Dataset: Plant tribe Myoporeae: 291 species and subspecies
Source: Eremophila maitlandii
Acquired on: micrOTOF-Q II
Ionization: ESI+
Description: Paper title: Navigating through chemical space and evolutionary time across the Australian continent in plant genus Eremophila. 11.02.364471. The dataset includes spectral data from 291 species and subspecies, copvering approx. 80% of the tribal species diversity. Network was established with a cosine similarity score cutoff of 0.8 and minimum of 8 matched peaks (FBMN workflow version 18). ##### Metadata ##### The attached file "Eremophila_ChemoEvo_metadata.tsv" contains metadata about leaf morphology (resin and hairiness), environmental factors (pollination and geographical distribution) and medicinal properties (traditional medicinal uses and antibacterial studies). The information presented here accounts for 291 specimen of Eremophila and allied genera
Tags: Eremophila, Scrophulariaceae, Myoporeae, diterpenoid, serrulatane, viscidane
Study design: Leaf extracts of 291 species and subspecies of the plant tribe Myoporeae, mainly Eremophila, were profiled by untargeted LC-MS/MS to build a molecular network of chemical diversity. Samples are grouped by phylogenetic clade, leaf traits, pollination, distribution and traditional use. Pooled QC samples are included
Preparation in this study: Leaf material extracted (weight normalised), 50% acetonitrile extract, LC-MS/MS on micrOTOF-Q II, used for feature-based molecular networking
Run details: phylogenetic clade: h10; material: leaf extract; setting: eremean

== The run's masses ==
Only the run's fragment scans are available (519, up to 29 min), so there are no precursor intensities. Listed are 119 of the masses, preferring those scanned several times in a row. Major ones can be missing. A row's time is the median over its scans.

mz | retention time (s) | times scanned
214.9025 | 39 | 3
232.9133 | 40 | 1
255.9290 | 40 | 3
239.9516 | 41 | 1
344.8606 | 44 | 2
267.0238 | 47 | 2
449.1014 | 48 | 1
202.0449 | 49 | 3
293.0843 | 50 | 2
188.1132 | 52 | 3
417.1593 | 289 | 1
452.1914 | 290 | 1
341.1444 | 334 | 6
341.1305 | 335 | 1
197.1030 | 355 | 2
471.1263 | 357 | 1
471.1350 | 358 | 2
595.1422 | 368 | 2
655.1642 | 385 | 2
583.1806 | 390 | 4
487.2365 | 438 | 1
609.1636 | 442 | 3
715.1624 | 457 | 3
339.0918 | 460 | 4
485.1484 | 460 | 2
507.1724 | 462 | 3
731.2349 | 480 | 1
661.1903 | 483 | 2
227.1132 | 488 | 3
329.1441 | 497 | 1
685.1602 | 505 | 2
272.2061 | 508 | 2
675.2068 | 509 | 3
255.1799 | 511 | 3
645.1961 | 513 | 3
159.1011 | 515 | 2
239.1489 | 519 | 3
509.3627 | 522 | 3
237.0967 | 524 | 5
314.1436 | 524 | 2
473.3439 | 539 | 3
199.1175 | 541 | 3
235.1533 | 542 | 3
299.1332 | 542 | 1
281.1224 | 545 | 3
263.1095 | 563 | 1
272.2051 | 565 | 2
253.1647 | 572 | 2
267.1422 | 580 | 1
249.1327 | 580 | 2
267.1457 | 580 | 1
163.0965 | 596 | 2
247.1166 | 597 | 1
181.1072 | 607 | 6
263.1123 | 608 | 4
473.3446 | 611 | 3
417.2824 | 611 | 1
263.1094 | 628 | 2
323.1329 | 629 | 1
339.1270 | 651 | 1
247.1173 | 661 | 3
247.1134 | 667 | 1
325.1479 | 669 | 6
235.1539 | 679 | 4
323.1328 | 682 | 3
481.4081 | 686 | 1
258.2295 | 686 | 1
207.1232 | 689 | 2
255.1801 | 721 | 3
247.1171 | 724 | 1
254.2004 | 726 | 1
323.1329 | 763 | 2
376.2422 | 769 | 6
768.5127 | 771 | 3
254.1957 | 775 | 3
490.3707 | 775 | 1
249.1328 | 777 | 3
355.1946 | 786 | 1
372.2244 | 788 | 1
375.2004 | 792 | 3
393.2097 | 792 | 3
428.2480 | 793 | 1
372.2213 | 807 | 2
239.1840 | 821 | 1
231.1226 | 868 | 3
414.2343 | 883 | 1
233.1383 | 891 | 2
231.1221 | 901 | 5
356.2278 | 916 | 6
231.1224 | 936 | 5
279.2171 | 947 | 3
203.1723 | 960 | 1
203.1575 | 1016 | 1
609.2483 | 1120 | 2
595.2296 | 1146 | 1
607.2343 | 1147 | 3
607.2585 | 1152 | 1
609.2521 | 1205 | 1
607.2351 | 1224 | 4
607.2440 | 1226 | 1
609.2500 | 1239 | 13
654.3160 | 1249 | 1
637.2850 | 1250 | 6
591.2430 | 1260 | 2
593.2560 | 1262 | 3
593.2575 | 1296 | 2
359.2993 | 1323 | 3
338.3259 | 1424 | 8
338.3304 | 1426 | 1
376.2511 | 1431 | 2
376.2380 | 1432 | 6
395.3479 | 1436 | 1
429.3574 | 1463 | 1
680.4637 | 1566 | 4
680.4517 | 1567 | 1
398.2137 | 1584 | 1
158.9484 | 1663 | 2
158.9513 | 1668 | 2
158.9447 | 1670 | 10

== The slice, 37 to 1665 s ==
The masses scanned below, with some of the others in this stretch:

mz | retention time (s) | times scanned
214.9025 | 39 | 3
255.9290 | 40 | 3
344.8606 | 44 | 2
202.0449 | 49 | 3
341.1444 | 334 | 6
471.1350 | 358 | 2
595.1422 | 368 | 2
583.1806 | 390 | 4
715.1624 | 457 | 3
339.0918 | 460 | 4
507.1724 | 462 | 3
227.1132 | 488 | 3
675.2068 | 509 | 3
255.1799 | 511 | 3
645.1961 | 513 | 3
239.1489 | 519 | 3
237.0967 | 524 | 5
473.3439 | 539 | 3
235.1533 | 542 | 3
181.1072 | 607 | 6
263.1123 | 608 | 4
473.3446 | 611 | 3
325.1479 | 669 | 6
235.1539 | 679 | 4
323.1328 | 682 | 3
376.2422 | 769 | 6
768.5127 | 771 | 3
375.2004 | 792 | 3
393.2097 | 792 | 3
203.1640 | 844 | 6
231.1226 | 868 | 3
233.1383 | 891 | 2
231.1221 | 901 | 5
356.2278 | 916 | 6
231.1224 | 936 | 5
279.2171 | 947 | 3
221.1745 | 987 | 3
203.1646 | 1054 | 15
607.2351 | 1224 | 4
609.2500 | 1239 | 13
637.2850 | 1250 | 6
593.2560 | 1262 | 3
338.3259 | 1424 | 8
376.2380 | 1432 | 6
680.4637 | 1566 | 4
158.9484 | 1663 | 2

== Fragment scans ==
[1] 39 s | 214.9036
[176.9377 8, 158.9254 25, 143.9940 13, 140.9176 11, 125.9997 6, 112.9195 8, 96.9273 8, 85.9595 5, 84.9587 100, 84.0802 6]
Likely inorganic or metal-containing ion.

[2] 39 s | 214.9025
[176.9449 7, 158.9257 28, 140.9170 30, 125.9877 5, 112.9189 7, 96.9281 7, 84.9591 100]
Likely inorganic or metal-containing ion.

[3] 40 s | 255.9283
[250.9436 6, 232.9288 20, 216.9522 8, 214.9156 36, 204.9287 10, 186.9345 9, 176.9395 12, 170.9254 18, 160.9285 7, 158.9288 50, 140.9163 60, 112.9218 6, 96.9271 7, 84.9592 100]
Likely inorganic or metal-containing ion.

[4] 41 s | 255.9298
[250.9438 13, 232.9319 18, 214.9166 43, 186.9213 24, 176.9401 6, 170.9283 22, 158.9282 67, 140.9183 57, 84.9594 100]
Likely inorganic or metal-containing ion.

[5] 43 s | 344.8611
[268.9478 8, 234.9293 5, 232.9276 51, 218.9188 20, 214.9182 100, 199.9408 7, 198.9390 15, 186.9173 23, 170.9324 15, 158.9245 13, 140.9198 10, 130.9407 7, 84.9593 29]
Likely inorganic or metal-containing ion.

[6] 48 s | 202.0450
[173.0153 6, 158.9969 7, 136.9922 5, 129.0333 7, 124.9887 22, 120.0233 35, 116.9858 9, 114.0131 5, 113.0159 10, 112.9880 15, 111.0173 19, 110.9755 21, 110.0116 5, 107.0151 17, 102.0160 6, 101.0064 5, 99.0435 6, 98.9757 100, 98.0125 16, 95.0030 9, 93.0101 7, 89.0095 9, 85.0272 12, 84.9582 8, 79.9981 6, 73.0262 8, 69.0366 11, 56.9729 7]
Likely calcium adduct ion: CaC6H14N2OS+.

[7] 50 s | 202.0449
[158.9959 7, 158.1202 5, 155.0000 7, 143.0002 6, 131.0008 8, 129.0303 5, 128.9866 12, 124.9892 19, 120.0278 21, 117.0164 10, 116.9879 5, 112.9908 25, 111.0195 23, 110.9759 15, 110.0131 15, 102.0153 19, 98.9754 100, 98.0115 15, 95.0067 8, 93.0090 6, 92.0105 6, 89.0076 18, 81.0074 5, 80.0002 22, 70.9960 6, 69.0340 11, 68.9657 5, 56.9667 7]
Likely calcium adduct ion: CaC6H14N2OS+.

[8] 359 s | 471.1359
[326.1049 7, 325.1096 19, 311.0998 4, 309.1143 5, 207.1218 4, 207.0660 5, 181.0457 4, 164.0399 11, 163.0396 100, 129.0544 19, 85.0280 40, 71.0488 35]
Likely metal adduct ion.

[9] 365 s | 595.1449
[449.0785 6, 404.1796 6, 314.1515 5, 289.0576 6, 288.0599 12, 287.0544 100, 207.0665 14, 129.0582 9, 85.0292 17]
Tentatively Tiliroside, O=C(C=Cc1ccc(O)cc1)OCC1OC(Oc2c(-c3ccc(O)cc3)oc3cc(O)cc(O)c3c2=O)C(O)C(O)C1O or a related isomer (C30H26O13, [M+H]+). Class: Flavonoids.
Peaks:
85.0292 C4H5O2+
207.0665 C11H11O4+
287.0544 C15H11O6+
Structure candidates for C30H26O13 [M+H]+, most likely first:
Tiliroside, O=C(C=Cc1ccc(O)cc1)OCC1OC(Oc2c(-c3ccc(O)cc3)oc3cc(O)cc(O)c3c2=O)C(O)C(O)C1O: 0.37
not listed: 0.63

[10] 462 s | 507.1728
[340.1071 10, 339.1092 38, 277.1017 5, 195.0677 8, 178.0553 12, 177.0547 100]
C21H31O14+; most likely C21H30O14 as [M+H]+. No structure assigned. Class: Fatty Acyls.
Peaks:
177.0547 C10H9O3+
339.1092 C16H19O8+ (C5H12O6 lost)

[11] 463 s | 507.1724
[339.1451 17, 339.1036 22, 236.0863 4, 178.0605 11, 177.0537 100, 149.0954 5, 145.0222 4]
C21H31O14+; most likely C21H30O14 as [M+H]+. No structure assigned. Class: Fatty Acyls.
Peaks:
149.0954 C10H13O+
177.0537 C10H9O3+
339.1036 C16H19O8+ (C5H12O6 lost)
339.1451 C17H23O7+ (C4H8O7 lost)

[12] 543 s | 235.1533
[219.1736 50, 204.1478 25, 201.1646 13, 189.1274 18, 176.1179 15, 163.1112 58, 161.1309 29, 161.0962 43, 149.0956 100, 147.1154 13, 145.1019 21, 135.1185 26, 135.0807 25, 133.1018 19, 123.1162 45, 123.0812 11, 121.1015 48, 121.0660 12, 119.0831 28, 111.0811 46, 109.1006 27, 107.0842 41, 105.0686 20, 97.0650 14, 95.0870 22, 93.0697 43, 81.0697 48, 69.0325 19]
Best ion formula, uncertain: C11H23O5+. This spectrum alone may not be enough to confirm it.
Peaks:
69.0325 C4H5O+
81.0697 C6H9+
93.0697 C7H9+
95.0870 C7H11+
97.0650 C6H9O+
105.0686 C8H9+
107.0842 C8H11+
109.1006 C8H13+
111.0811 C7H11O+
121.0660 C8H9O+
123.0812 C8H11O+
123.1162 C9H15+
133.1018 C10H13+
135.0807 C9H11O+
135.1185 C10H15+
145.1019 C11H13+
149.0956 C10H13O+
163.1112 C11H15O+

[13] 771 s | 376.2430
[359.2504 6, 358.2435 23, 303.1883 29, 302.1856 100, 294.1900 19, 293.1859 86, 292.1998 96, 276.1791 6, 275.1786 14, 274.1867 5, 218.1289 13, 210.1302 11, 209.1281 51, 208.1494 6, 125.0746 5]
Best ion formula, uncertain: C22H34NO4+. A better scan would help confirm this.
Peaks:
275.1786 C21H23+

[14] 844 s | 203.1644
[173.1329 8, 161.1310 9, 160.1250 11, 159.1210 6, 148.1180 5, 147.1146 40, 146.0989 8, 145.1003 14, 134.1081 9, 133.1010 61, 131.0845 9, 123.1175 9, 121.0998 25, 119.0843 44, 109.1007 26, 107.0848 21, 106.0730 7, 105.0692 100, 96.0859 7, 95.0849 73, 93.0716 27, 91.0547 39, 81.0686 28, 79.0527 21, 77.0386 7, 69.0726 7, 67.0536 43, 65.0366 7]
Ion formula C11H23O3+; adduct and structure open. A better scan would help confirm this.
Peaks:
67.0536 C5H7+
77.0386 C6H5+
79.0527 C6H7+
81.0686 C6H9+
91.0547 C7H7+
93.0716 C7H9+
95.0849 C7H11+
105.0692 C8H9+
107.0848 C8H11+
109.1007 C8H13+
119.0843 C9H11+
123.1175 C9H15+
133.1010 C10H13+

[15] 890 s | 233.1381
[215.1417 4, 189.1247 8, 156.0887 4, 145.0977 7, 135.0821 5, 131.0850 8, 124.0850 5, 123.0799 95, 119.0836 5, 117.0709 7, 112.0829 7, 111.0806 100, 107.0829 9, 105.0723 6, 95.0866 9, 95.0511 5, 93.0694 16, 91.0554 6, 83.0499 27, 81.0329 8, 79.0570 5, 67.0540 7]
Best ion formula, uncertain: C11H21O5+.
Peaks:
67.0540 C5H7+ (C6H14O5 lost)
81.0329 C5H5O+
83.0499 C5H7O+ (C6H14O4 lost)
91.0554 C7H7+
93.0694 C7H9+
95.0866 C7H11+ (C4H10O5 lost)
111.0806 C7H11O+ (C4H10O4 lost)
117.0709 C9H9+
119.0836 C9H11+
123.0799 C8H11O+
131.0850 C10H11+
135.0821 C9H11O+

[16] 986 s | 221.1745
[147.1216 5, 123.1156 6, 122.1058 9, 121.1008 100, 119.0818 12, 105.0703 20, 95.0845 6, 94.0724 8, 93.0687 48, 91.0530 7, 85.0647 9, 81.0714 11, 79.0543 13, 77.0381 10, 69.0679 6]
Best ion formula, uncertain: C11H25O4+. This ion alone may not settle the call.
Peaks:
69.0679 C5H9+
77.0381 C6H5+
79.0543 C6H7+
81.0714 C6H9+
85.0647 C5H9O+
91.0530 C7H7+
93.0687 C7H9+
95.0845 C7H11+
105.0703 C8H9+
123.1156 C9H15+

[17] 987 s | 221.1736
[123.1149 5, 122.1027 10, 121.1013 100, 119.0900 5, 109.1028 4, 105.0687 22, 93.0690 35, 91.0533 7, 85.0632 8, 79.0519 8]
Best ion formula, uncertain: C11H25O4+. This ion alone may not settle the call.
Peaks:
85.0632 C5H9O+
91.0533 C7H7+
93.0690 C7H9+
105.0687 C8H9+
109.1028 C8H13+
123.1149 C9H15+

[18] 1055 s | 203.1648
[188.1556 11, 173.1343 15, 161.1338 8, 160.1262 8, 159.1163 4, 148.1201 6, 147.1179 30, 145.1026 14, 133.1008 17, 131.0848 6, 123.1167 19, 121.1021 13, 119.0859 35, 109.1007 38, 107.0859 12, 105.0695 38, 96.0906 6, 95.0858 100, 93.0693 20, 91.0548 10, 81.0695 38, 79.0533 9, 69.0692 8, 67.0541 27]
Ion formula C11H23O3+; adduct and structure open. A better scan would help confirm this.
Peaks:
67.0541 C5H7+
69.0692 C5H9+ (C6H14O3 lost)
79.0533 C6H7+
81.0695 C6H9+
91.0548 C7H7+
93.0693 C7H9+
95.0858 C7H11+
105.0695 C8H9+
107.0859 C8H11+
109.1007 C8H13+
119.0859 C9H11+
123.1167 C9H15+
133.1008 C10H13+

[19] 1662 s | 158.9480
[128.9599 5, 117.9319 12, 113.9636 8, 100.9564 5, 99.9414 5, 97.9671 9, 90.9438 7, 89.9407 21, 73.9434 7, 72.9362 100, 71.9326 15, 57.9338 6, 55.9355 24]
Likely inorganic or metal-containing ion.

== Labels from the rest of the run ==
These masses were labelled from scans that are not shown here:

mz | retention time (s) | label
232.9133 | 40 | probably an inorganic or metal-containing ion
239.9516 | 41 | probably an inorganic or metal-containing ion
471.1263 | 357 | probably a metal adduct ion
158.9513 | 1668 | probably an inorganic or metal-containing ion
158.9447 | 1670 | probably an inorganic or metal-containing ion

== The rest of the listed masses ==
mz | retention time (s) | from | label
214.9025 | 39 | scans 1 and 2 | probably an inorganic or metal-containing ion
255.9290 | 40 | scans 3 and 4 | probably an inorganic or metal-containing ion
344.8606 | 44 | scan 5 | probably an inorganic or metal-containing ion
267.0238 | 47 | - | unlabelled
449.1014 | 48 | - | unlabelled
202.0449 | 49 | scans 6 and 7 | probably a calcium adduct ion
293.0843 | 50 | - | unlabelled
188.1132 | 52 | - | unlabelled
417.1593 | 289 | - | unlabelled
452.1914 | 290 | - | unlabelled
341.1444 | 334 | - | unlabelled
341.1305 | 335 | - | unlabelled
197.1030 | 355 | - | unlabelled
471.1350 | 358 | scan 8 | probably a metal adduct ion
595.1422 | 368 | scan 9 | tentatively Tiliroside or an isomer, C30H26O13 [M+H]+
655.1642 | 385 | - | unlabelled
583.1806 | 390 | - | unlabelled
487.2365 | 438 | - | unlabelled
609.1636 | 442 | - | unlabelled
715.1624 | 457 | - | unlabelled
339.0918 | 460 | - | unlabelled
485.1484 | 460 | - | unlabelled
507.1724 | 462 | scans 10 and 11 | probably C21H30O14 [M+H]+
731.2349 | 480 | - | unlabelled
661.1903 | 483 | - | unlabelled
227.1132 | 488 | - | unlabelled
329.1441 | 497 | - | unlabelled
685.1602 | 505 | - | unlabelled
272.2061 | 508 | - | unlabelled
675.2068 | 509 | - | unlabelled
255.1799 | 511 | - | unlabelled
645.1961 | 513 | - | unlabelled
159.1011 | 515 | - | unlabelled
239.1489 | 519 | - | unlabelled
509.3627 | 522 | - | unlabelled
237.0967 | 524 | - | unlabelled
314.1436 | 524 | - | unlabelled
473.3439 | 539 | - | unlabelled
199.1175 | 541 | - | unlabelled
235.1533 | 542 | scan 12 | tentatively C11H23O5+
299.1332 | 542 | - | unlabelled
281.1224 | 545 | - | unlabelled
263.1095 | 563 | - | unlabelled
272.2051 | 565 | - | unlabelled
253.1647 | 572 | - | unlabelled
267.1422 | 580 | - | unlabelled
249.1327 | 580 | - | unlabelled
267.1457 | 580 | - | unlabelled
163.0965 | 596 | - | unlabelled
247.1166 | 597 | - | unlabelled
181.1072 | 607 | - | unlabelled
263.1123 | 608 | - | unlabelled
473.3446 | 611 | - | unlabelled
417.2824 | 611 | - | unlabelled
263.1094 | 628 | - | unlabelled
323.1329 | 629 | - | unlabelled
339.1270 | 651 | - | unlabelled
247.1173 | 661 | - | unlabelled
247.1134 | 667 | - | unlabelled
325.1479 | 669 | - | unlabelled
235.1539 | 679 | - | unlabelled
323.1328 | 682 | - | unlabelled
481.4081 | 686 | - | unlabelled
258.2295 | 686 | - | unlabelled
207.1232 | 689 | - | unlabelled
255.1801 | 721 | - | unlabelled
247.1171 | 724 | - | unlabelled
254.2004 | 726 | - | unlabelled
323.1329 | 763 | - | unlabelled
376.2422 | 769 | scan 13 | tentatively C22H34NO4+
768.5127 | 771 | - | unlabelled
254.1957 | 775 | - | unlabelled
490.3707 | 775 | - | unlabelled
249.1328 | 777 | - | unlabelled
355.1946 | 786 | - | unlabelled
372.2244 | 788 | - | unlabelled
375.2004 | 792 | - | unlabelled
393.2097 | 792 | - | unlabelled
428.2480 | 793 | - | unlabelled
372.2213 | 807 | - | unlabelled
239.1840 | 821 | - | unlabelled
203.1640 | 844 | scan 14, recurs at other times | probably C11H23O3+ (perhaps background, or a peak's tail)
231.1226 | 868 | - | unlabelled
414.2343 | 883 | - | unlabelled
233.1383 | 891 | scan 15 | tentatively C11H21O5+
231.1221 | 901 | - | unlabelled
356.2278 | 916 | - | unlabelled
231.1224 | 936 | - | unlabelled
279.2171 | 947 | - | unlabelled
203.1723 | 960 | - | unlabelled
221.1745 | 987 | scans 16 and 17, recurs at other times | tentatively C11H25O4+ (perhaps background, or a peak's tail)
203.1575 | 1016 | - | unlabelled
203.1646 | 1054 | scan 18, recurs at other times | probably C11H23O3+ (perhaps background, or a peak's tail)
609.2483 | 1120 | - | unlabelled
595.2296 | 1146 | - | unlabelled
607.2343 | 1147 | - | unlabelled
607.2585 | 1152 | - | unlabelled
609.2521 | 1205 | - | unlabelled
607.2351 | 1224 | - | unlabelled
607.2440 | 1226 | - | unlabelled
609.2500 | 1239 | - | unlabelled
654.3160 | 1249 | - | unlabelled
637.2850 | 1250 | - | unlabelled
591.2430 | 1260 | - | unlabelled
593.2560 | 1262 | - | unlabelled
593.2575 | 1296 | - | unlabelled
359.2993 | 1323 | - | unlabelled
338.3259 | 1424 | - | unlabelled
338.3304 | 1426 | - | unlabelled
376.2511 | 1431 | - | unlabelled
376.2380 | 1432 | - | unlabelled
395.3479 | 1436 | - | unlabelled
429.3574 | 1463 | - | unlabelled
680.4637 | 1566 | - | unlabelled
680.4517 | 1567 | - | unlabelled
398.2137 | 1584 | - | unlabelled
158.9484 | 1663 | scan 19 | probably an inorganic or metal-containing ion